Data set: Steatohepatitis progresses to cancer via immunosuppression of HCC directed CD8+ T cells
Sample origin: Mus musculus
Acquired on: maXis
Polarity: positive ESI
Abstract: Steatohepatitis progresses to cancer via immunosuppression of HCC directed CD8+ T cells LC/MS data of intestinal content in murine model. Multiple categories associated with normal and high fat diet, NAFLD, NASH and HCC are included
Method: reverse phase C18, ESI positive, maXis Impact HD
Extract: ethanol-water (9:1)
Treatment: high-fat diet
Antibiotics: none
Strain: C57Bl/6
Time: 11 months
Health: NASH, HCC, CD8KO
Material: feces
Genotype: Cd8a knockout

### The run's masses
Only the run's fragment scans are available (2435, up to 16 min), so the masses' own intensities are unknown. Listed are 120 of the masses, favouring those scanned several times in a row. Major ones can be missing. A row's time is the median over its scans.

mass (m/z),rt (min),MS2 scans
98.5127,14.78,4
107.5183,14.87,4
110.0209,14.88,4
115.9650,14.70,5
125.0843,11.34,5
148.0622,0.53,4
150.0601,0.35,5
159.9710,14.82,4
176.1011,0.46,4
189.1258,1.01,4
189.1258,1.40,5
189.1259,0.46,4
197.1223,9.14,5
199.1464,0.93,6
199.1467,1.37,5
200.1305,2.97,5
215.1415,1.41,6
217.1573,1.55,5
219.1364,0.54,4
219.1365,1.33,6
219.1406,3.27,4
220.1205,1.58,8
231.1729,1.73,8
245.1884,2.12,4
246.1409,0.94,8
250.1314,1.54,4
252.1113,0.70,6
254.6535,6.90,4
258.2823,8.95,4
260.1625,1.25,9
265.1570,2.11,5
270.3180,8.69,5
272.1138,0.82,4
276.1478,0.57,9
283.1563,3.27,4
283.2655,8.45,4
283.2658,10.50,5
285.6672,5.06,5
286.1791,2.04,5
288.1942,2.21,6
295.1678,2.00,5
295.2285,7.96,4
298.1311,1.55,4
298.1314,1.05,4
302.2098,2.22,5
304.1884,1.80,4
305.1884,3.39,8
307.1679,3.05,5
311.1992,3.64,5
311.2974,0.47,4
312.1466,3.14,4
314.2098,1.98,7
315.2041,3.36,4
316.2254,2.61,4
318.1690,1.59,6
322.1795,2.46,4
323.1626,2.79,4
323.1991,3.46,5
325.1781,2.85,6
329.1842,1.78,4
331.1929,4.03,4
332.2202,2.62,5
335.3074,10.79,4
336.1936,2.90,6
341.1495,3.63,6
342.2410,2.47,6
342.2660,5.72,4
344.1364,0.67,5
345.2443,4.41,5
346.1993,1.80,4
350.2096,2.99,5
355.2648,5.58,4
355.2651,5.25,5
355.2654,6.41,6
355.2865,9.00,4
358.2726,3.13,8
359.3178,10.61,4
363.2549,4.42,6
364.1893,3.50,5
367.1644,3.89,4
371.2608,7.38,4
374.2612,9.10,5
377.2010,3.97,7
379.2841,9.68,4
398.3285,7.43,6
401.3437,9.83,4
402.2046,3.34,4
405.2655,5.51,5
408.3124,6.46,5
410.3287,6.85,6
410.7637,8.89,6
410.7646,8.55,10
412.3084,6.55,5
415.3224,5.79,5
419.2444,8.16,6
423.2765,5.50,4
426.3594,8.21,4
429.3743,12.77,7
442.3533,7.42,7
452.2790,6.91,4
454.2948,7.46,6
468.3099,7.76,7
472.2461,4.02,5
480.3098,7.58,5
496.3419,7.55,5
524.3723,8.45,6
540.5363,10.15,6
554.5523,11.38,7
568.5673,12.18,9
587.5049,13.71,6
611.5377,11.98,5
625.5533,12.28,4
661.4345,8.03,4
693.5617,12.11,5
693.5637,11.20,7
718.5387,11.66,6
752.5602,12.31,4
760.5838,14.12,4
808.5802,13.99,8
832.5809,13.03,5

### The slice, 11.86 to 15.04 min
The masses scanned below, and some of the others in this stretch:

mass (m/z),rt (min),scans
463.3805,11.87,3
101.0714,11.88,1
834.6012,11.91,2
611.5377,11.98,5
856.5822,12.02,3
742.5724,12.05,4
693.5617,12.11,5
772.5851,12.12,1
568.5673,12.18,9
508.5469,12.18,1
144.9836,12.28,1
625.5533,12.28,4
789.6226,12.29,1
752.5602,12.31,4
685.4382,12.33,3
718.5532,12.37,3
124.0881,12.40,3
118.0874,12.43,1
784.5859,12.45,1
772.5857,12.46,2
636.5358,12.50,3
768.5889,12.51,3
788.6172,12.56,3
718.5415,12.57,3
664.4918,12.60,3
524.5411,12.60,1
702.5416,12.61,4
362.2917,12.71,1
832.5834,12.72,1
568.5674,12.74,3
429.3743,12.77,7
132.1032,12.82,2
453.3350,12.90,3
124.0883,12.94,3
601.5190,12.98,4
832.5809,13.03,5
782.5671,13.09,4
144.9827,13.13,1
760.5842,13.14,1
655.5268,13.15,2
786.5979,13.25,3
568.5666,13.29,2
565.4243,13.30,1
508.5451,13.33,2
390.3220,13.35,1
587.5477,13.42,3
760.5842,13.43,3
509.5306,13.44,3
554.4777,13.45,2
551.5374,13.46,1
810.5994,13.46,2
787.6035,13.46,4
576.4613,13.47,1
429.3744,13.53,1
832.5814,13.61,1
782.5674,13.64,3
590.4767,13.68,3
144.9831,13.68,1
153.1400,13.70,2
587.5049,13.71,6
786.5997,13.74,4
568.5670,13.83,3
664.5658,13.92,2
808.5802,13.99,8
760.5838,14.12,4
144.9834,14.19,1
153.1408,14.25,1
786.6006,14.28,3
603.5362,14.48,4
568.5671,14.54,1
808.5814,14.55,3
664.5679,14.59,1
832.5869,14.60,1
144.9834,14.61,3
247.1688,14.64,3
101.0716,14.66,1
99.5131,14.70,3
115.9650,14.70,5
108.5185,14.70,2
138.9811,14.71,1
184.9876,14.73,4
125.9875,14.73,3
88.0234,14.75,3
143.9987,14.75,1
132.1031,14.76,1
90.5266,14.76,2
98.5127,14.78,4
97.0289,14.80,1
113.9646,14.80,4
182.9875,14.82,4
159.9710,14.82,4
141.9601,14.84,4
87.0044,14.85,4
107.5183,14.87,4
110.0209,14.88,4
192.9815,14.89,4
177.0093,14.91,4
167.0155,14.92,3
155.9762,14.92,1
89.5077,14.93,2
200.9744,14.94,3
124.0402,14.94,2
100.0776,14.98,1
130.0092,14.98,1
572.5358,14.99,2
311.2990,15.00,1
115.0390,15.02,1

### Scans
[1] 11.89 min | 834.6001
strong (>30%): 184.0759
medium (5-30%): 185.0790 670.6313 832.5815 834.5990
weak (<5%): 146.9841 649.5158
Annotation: Lipid PC 40:6 (C48H84NO8P, [M+H]+); chains and positions are not fixed.
Peak assignments:
  834.5990 C48H85NO8P+ (precursor)
  146.9841 C4H4O4P+

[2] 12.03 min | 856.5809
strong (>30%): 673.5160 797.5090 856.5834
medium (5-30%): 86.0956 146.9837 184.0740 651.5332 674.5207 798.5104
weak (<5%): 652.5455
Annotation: Tentatively the lipid PC 40:6 (C48H84NO8P, [M+Na]+).
Peak assignments:
  856.5834 C48H84NNaO8P+ (precursor)
  798.5104 C44H74NNaO8P+ (C4H10 lost)
  797.5090 C45H75NaO8P+ (C3H9N lost)
  86.0956 C5H12N+

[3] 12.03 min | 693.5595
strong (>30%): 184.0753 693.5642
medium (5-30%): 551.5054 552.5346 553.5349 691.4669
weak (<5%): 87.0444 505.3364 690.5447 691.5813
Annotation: Best ion formula, uncertain: C37H78N2O7P+. A better scan would help confirm this.
Peak assignments:
  693.5642 C37H78N2O7P+ (precursor)
  553.5349 C34H69N2O3+
  87.0444 C4H7O2+

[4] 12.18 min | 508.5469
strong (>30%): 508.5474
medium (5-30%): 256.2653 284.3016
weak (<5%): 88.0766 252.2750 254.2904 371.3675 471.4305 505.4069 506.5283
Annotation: Ion C34H70NO+, likely [M+H]+ of C34H69NO; structure open.

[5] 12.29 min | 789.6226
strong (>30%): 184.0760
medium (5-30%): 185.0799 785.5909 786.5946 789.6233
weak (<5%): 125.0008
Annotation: Probably PC 36:1, C44H86NO8P, as [M+H]+. The selected precursor is its M+1 isotope peak.

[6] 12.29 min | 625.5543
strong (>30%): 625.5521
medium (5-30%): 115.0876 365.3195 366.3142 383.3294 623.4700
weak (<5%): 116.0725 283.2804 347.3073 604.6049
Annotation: [M+H]+ of C37H72N2O5; probably NAOrn 15:0/17:0, CCCCCCCCCCCCCCC(=O)OC(CCCCCCCC)CCCCCCCC(=O)NC(CCCN)C(=O)O or a near isomer. Likely class: Carboxylic acids and derivatives.
Peak assignments:
  625.5521 C37H73N2O5+ (precursor)
  383.3294 C22H43N2O3+
  365.3195 C22H41N2O2+
  116.0725 C5H10NO2+
  115.0876 C5H11N2O+

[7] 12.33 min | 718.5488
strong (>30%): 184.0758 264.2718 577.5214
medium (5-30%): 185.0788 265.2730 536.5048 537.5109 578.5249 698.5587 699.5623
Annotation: Best ion formula, uncertain: C39H77NO8P+. A better scan would help confirm this.
Peak assignments:
  577.5214 C37H69O4+
  537.5109 C38H65O+
  264.2718 C18H34N+

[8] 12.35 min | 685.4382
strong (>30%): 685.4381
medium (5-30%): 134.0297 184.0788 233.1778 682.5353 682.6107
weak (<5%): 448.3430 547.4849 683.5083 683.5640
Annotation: The ion is C42H63NaO4P+. Another ion of the same compound would help confirm this.

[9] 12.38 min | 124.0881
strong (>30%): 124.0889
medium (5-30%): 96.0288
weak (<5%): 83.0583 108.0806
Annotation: Best ion formula, uncertain: C6H10N3+. A better scan would help confirm this.

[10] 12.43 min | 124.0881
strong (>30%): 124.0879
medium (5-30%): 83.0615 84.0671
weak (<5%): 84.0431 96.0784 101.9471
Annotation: Best ion formula, uncertain: C6H10N3+.

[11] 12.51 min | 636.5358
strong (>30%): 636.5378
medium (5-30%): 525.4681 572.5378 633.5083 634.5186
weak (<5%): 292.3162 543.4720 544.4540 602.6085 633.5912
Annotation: Best ion formula, uncertain: C39H71O6+. The selected precursor is its M+1 isotope peak.

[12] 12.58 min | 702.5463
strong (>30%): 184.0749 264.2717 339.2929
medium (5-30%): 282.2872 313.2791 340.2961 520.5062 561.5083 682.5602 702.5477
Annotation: Best ion formula, uncertain: C39H77NO7P+. A better scan would help confirm this.
Peak assignments:
  702.5477 C39H77NO7P+ (precursor)
  339.2929 C21H39O3+
  264.2717 C18H34N+
  184.0749 C5H15NO4P+

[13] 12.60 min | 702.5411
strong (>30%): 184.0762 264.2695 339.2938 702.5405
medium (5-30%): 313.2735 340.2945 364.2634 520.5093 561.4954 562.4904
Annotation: Best ion formula, uncertain: C39H77NO7P+. Likely class: Glycerophospholipids.
Peak assignments:
  562.4904 C35H64NO4+
  561.4954 C36H65O4+
  339.2938 C21H39O3+
  313.2735 C19H37O3+
  264.2695 C18H34N+

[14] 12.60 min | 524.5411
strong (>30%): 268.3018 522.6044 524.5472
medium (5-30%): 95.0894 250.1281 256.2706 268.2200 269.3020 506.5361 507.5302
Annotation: Best ion formula, uncertain: C34H70NO2+.

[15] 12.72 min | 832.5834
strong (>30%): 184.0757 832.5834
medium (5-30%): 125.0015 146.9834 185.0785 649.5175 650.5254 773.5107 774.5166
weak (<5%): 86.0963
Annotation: Best ion formula, uncertain: C46H84NNaO8P+. Likely class: Glycerophospholipids.
Peak assignments:
  832.5834 C46H84NNaO8P+ (precursor)
  773.5107 C43H75NaO8P+ (C3H9N lost)
  146.9834 C2H5NaO4P+
  86.0963 C5H12N+

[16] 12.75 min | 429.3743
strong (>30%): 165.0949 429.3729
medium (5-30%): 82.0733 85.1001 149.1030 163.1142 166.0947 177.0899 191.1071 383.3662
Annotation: Best ion formula, uncertain: C29H49O2+.

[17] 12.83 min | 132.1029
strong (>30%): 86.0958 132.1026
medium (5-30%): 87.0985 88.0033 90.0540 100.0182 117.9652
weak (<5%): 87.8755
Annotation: Ion C6H14NO2+, likely [M+H]+ of C6H13NO2; structure open. A better scan would help confirm this.
Ranked candidates for C6H13NO2 [M+H]+:
  Leucine, CC(C)CC(N)C(=O)O 43%
  Isoleucine, CCC(C)C(N)C(=O)O 6%
  something else 51%
Peak assignments:
  132.1026 C6H14NO2+ (precursor)
  90.0540 C3H8NO2+ (C3H6 lost)
  86.0958 C5H12N+ (CH2O2 lost)

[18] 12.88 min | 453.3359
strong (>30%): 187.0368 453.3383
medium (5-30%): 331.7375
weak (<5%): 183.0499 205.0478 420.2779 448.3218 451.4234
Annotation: Best ion formula, uncertain: C30H45O3+. A better scan would help confirm this.

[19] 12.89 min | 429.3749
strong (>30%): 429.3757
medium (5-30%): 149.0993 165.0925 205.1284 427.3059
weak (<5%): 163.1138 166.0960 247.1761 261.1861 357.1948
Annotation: The ion is C29H49O2+. A better scan would help confirm this.

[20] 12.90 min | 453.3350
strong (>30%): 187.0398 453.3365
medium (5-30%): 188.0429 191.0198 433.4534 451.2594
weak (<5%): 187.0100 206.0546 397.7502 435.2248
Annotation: Best ion formula, uncertain: C30H45O3+. A better scan would help confirm this.
Peak assignments:
  453.3365 C30H45O3+ (precursor)
  187.0398 C11H7O3+

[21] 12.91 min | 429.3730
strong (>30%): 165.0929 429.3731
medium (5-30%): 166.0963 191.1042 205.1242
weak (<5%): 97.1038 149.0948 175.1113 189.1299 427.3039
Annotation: The ion is C29H49O2+.
Peak assignments:
  429.3731 C29H49O2+ (precursor)
  205.1242 C13H17O2+
  189.1299 C13H17O+
  175.1113 C12H15O+
  165.0929 C10H13O2+
  97.1038 C7H13+

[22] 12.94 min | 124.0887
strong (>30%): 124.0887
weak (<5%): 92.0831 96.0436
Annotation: Best ion formula, uncertain: C6H10N3+. A better scan would help confirm this.

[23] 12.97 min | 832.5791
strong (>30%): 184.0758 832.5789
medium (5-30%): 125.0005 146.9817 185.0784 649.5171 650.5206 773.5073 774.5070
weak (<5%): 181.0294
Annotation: Best ion formula, uncertain: C46H84NNaO8P+. Likely class: Glycerophospholipids.
Peak assignments:
  774.5070 C42H74NNaO8P+ (C4H10 lost)
  773.5073 C43H75NaO8P+ (C3H9N lost)
  146.9817 C2H5NaO4P+

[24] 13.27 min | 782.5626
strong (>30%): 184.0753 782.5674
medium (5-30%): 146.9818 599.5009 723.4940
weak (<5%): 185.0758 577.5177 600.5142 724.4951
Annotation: The ion is C42H82NNaO8P+. Likely class: Glycerophospholipids.
Peak assignments:
  782.5674 C42H82NNaO8P+ (precursor)
  724.4951 C38H72NNaO8P+ (C4H10 lost)
  723.4940 C39H73NaO8P+ (C3H9N lost)
  146.9818 C2H5NaO4P+

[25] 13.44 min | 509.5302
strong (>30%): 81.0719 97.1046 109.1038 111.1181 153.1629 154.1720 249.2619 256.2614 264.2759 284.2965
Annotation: Best ion formula, uncertain: C34H69O2+.

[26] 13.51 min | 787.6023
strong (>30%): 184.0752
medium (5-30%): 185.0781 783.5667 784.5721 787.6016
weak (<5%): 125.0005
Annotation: Best ion formula, uncertain: C44H85NO8P+. The selected precursor is its M+1 isotope peak.

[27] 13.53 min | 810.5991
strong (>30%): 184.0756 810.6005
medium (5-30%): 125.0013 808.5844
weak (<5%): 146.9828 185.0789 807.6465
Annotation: Ion C46H85NO8P+, likely [M+H]+ of C46H84NO8P; structure open. Likely class: Glycerophospholipids.
Peak assignments:
  810.6005 C46H85NO8P+ (precursor)
  125.0013 C2H6O4P+

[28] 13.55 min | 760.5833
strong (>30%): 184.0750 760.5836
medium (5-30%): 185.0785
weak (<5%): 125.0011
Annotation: Ion C42H83NO8P+, likely [M+H]+ of C42H82NO8P; structure open.

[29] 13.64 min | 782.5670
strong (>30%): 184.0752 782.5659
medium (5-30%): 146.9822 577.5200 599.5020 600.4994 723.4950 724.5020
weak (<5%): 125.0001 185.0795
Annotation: The ion is C42H82NNaO8P+. Likely class: Glycerophospholipids.
Peak assignments:
  782.5659 C42H82NNaO8P+ (precursor)
  724.5020 C38H72NNaO8P+ (C4H10 lost)
  723.4950 C39H73NaO8P+ (C3H9N lost)
  146.9822 C2H5NaO4P+

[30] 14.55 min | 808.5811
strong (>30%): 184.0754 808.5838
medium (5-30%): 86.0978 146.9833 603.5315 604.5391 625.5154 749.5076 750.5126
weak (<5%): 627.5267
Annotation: Tentatively the lipid PC 38:6 (C46H80NO8P, [M+H]+). The selected precursor is its M+2 isotope peak.

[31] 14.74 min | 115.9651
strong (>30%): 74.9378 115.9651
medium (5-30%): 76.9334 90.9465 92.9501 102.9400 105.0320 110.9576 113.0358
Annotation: Reads as inorganic or metal-containing ion.

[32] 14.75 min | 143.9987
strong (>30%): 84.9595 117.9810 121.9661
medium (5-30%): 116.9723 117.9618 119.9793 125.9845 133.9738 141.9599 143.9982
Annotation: Reads as inorganic or metal-containing ion.

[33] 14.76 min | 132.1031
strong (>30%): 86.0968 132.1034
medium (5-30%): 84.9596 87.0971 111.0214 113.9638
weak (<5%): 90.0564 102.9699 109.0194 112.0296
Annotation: Ion C6H14NO2+, likely [M+H]+ of C6H13NO2; structure open. Likely class: Carboxylic acids and derivatives. A better scan would help confirm this.
Ranked candidates for C6H13NO2 [M+H]+:
  Leucine, CC(C)CC(N)C(=O)O 45%
  Isoleucine, CCC(C)C(N)C(=O)O 5%
  something else 50%
Peak assignments:
  132.1034 C6H14NO2+ (precursor)
  90.0564 C3H8NO2+ (C3H6 lost)
  86.0968 C5H12N+ (CH2O2 lost)

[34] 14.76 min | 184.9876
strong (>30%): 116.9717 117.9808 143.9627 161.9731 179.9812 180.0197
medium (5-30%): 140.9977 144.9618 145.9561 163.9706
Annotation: Reads as inorganic or metal-containing ion. A better scan would help confirm this.

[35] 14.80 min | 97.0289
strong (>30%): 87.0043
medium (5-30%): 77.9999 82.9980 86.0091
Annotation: Best ion formula, uncertain: C5H5O2+. A better scan would help confirm this. Much of the strong signal is not assigned to this ion.

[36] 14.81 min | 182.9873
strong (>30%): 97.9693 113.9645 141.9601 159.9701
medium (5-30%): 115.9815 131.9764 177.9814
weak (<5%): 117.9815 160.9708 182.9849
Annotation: Reads as inorganic or metal-containing ion.

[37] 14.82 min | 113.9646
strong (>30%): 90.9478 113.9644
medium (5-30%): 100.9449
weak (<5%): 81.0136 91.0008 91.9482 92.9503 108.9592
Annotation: Probably not a sample metabolite as such: iron adduct ion, FeC2H4NO+.

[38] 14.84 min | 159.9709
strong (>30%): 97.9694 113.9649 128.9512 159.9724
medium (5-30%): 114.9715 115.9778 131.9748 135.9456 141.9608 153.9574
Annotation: Reads as inorganic or metal-containing ion.

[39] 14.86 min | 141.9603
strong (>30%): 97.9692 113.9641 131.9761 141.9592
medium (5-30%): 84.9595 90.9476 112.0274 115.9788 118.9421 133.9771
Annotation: Reads as inorganic or metal-containing ion.

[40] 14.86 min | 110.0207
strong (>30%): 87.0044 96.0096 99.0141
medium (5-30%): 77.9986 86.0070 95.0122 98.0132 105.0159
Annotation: Reads as inorganic or metal-containing ion. A better scan would help confirm this.

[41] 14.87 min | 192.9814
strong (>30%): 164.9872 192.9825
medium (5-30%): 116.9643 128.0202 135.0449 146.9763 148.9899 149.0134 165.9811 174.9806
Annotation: Best ion formula, uncertain: C5H5O6S+. A better scan would help confirm this.
Peak assignments:
  192.9825 C5H5O6S+ (precursor)
  164.9872 C4H5O5S+ (CO lost)
  148.9899 C4H5O4S+ (CO2 lost)
  146.9763 C4H3O4S+ (CH2O2 lost)
  116.9643 C3HO3S+ (C2H4O3 lost)

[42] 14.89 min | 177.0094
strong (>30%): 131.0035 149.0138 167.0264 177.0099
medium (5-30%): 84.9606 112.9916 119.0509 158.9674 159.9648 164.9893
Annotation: Reads as metal adduct ion. A better scan would help confirm this.

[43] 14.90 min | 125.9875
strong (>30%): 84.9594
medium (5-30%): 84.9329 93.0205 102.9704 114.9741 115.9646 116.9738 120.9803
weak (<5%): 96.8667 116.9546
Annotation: Probably not a sample metabolite as such: calcium adduct ion, CaC3H4NO2+. A better scan would help confirm this.

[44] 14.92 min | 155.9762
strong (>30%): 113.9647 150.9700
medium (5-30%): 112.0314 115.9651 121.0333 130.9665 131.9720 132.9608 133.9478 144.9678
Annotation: Probably not a sample metabolite as such: iron adduct ion, FeC4H6NO2+. A better scan would help confirm this.

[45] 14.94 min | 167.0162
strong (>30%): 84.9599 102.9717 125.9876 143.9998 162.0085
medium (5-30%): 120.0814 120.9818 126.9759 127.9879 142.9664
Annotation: Probably not a sample metabolite as such: manganese adduct ion, MnC6H10NO+.

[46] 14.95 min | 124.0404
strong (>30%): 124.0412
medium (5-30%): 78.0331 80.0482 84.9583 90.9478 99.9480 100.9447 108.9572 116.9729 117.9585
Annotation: Reads as inorganic or metal-containing ion.

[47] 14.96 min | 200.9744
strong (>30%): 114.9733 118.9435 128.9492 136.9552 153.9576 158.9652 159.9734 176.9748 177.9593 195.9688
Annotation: Reads as inorganic or metal-containing ion.

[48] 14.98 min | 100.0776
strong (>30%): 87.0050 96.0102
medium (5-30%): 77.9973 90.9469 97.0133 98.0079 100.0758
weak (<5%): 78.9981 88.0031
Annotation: Best ion formula, uncertain: C5H10NO+. Much of the strong signal is not assigned to this ion.

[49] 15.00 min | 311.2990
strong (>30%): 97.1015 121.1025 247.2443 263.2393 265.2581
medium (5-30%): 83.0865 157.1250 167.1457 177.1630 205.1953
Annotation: Tentatively the lipid FA 18:1 ethyl ester (C20H38O2, [M+H]+). A better scan would help confirm this.
Peak assignments:
  263.2393 C18H31O+
  247.2443 C18H31+
  167.1457 C11H19O+
  157.1250 C9H17O2+
  121.1025 C9H13+
  97.1015 C7H13+
  83.0865 C6H11+

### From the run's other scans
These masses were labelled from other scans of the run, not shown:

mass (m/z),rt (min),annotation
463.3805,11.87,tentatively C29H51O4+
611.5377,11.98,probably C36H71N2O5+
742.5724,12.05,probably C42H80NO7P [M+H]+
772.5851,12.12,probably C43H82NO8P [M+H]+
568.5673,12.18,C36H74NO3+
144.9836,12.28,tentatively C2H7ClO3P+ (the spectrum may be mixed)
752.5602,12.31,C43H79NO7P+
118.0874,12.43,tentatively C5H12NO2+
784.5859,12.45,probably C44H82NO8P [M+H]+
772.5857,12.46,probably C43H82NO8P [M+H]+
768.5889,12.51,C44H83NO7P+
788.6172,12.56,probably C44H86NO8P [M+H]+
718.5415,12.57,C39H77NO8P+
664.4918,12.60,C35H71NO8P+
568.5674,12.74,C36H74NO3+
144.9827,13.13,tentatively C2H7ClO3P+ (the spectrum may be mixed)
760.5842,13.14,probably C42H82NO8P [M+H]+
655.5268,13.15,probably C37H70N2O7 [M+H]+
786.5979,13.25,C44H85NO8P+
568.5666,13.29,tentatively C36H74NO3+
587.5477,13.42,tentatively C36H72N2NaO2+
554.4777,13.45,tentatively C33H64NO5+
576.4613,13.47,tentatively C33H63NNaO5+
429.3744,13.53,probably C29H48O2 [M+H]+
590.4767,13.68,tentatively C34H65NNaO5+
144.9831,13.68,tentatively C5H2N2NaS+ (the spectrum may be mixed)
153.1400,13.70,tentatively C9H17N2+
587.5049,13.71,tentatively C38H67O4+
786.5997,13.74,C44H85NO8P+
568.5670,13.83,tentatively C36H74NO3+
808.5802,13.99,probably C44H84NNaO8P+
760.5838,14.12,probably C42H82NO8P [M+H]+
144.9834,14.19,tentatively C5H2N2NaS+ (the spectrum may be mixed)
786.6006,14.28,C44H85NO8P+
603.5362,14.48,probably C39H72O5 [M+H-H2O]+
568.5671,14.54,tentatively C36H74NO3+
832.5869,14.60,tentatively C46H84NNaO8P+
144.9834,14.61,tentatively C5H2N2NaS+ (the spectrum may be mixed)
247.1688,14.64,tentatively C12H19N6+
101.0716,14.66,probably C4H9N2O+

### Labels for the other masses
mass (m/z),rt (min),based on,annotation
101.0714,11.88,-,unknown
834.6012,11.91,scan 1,"PC 40:6, C48H84NO8P [M+H]+"
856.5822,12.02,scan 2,"tentatively PC 40:6, C48H84NO8P [M+Na]+"
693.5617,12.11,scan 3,tentatively C37H78N2O7P+
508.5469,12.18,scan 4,probably C34H69NO [M+H]+
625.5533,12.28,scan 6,"likely NAOrn 15:0/17:0 or an isomer, C37H72N2O5 [M+H]+"
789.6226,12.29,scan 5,perhaps an isotope peak of C44H87NO8P+
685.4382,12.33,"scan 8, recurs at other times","probably C42H63NaO4P+ (perhaps background, or a peak's tail)"
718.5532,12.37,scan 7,tentatively C39H77NO8P+
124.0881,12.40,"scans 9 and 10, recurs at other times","tentatively C6H10N3+ (perhaps background, or a peak's tail)"
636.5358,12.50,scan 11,perhaps an isotope peak of C39H71O6+
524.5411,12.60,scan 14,tentatively C34H70NO2+
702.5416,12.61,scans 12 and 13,tentatively C39H77NO7P+
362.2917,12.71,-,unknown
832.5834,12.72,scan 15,tentatively C46H84NNaO8P+
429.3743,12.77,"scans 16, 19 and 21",tentatively C29H49O2+
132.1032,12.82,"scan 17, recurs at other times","probably C6H13NO2 [M+H]+ (perhaps background, or a peak's tail)"
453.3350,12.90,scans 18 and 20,tentatively C30H45O3+
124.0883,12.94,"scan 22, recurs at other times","tentatively C6H10N3+ (perhaps background, or a peak's tail)"
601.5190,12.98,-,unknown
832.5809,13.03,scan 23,tentatively C46H84NNaO8P+
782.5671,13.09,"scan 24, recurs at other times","C42H82NNaO8P+ (perhaps background, or a peak's tail)"
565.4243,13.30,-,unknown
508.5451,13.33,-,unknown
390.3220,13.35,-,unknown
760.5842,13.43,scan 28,probably C42H82NO8P [M+H]+
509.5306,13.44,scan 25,tentatively C34H69O2+
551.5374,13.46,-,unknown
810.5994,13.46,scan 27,probably C46H84NO8P [M+H]+
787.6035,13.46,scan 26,perhaps an isotope peak of C44H85NO8P+
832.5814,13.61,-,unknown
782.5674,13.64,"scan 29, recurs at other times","C42H82NNaO8P+ (perhaps background, or a peak's tail)"
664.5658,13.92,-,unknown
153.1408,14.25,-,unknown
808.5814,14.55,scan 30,perhaps an isotope peak of C46H81NO8P+
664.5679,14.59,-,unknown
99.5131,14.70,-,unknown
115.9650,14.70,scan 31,probably an inorganic or metal-containing ion
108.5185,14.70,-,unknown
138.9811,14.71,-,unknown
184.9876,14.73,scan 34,probably an inorganic or metal-containing ion
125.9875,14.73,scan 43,probably a calcium adduct ion
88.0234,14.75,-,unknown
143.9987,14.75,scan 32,probably an inorganic or metal-containing ion
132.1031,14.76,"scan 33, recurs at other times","probably C6H13NO2 [M+H]+ (perhaps background, or a peak's tail)"
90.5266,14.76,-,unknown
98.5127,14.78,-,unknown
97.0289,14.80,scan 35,tentatively C5H5O2+ (the spectrum may be mixed)
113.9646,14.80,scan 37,probably an iron adduct ion
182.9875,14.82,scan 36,probably an inorganic or metal-containing ion
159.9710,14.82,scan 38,probably an inorganic or metal-containing ion
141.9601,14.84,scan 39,probably an inorganic or metal-containing ion
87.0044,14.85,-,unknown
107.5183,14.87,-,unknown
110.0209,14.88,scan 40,probably an inorganic or metal-containing ion
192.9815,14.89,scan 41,tentatively C5H5O6S+
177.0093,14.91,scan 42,probably a metal adduct ion
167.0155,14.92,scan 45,probably a manganese adduct ion
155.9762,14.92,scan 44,probably an iron adduct ion
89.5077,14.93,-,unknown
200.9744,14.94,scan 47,probably an inorganic or metal-containing ion
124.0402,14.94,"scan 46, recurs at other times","probably an inorganic or metal-containing ion (perhaps background, or a peak's tail)"
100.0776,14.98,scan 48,tentatively C5H10NO+ (the spectrum may be mixed)
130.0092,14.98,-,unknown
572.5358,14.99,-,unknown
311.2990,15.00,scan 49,"tentatively FA 18:1 ethyl ester, C20H38O2 [M+H]+"
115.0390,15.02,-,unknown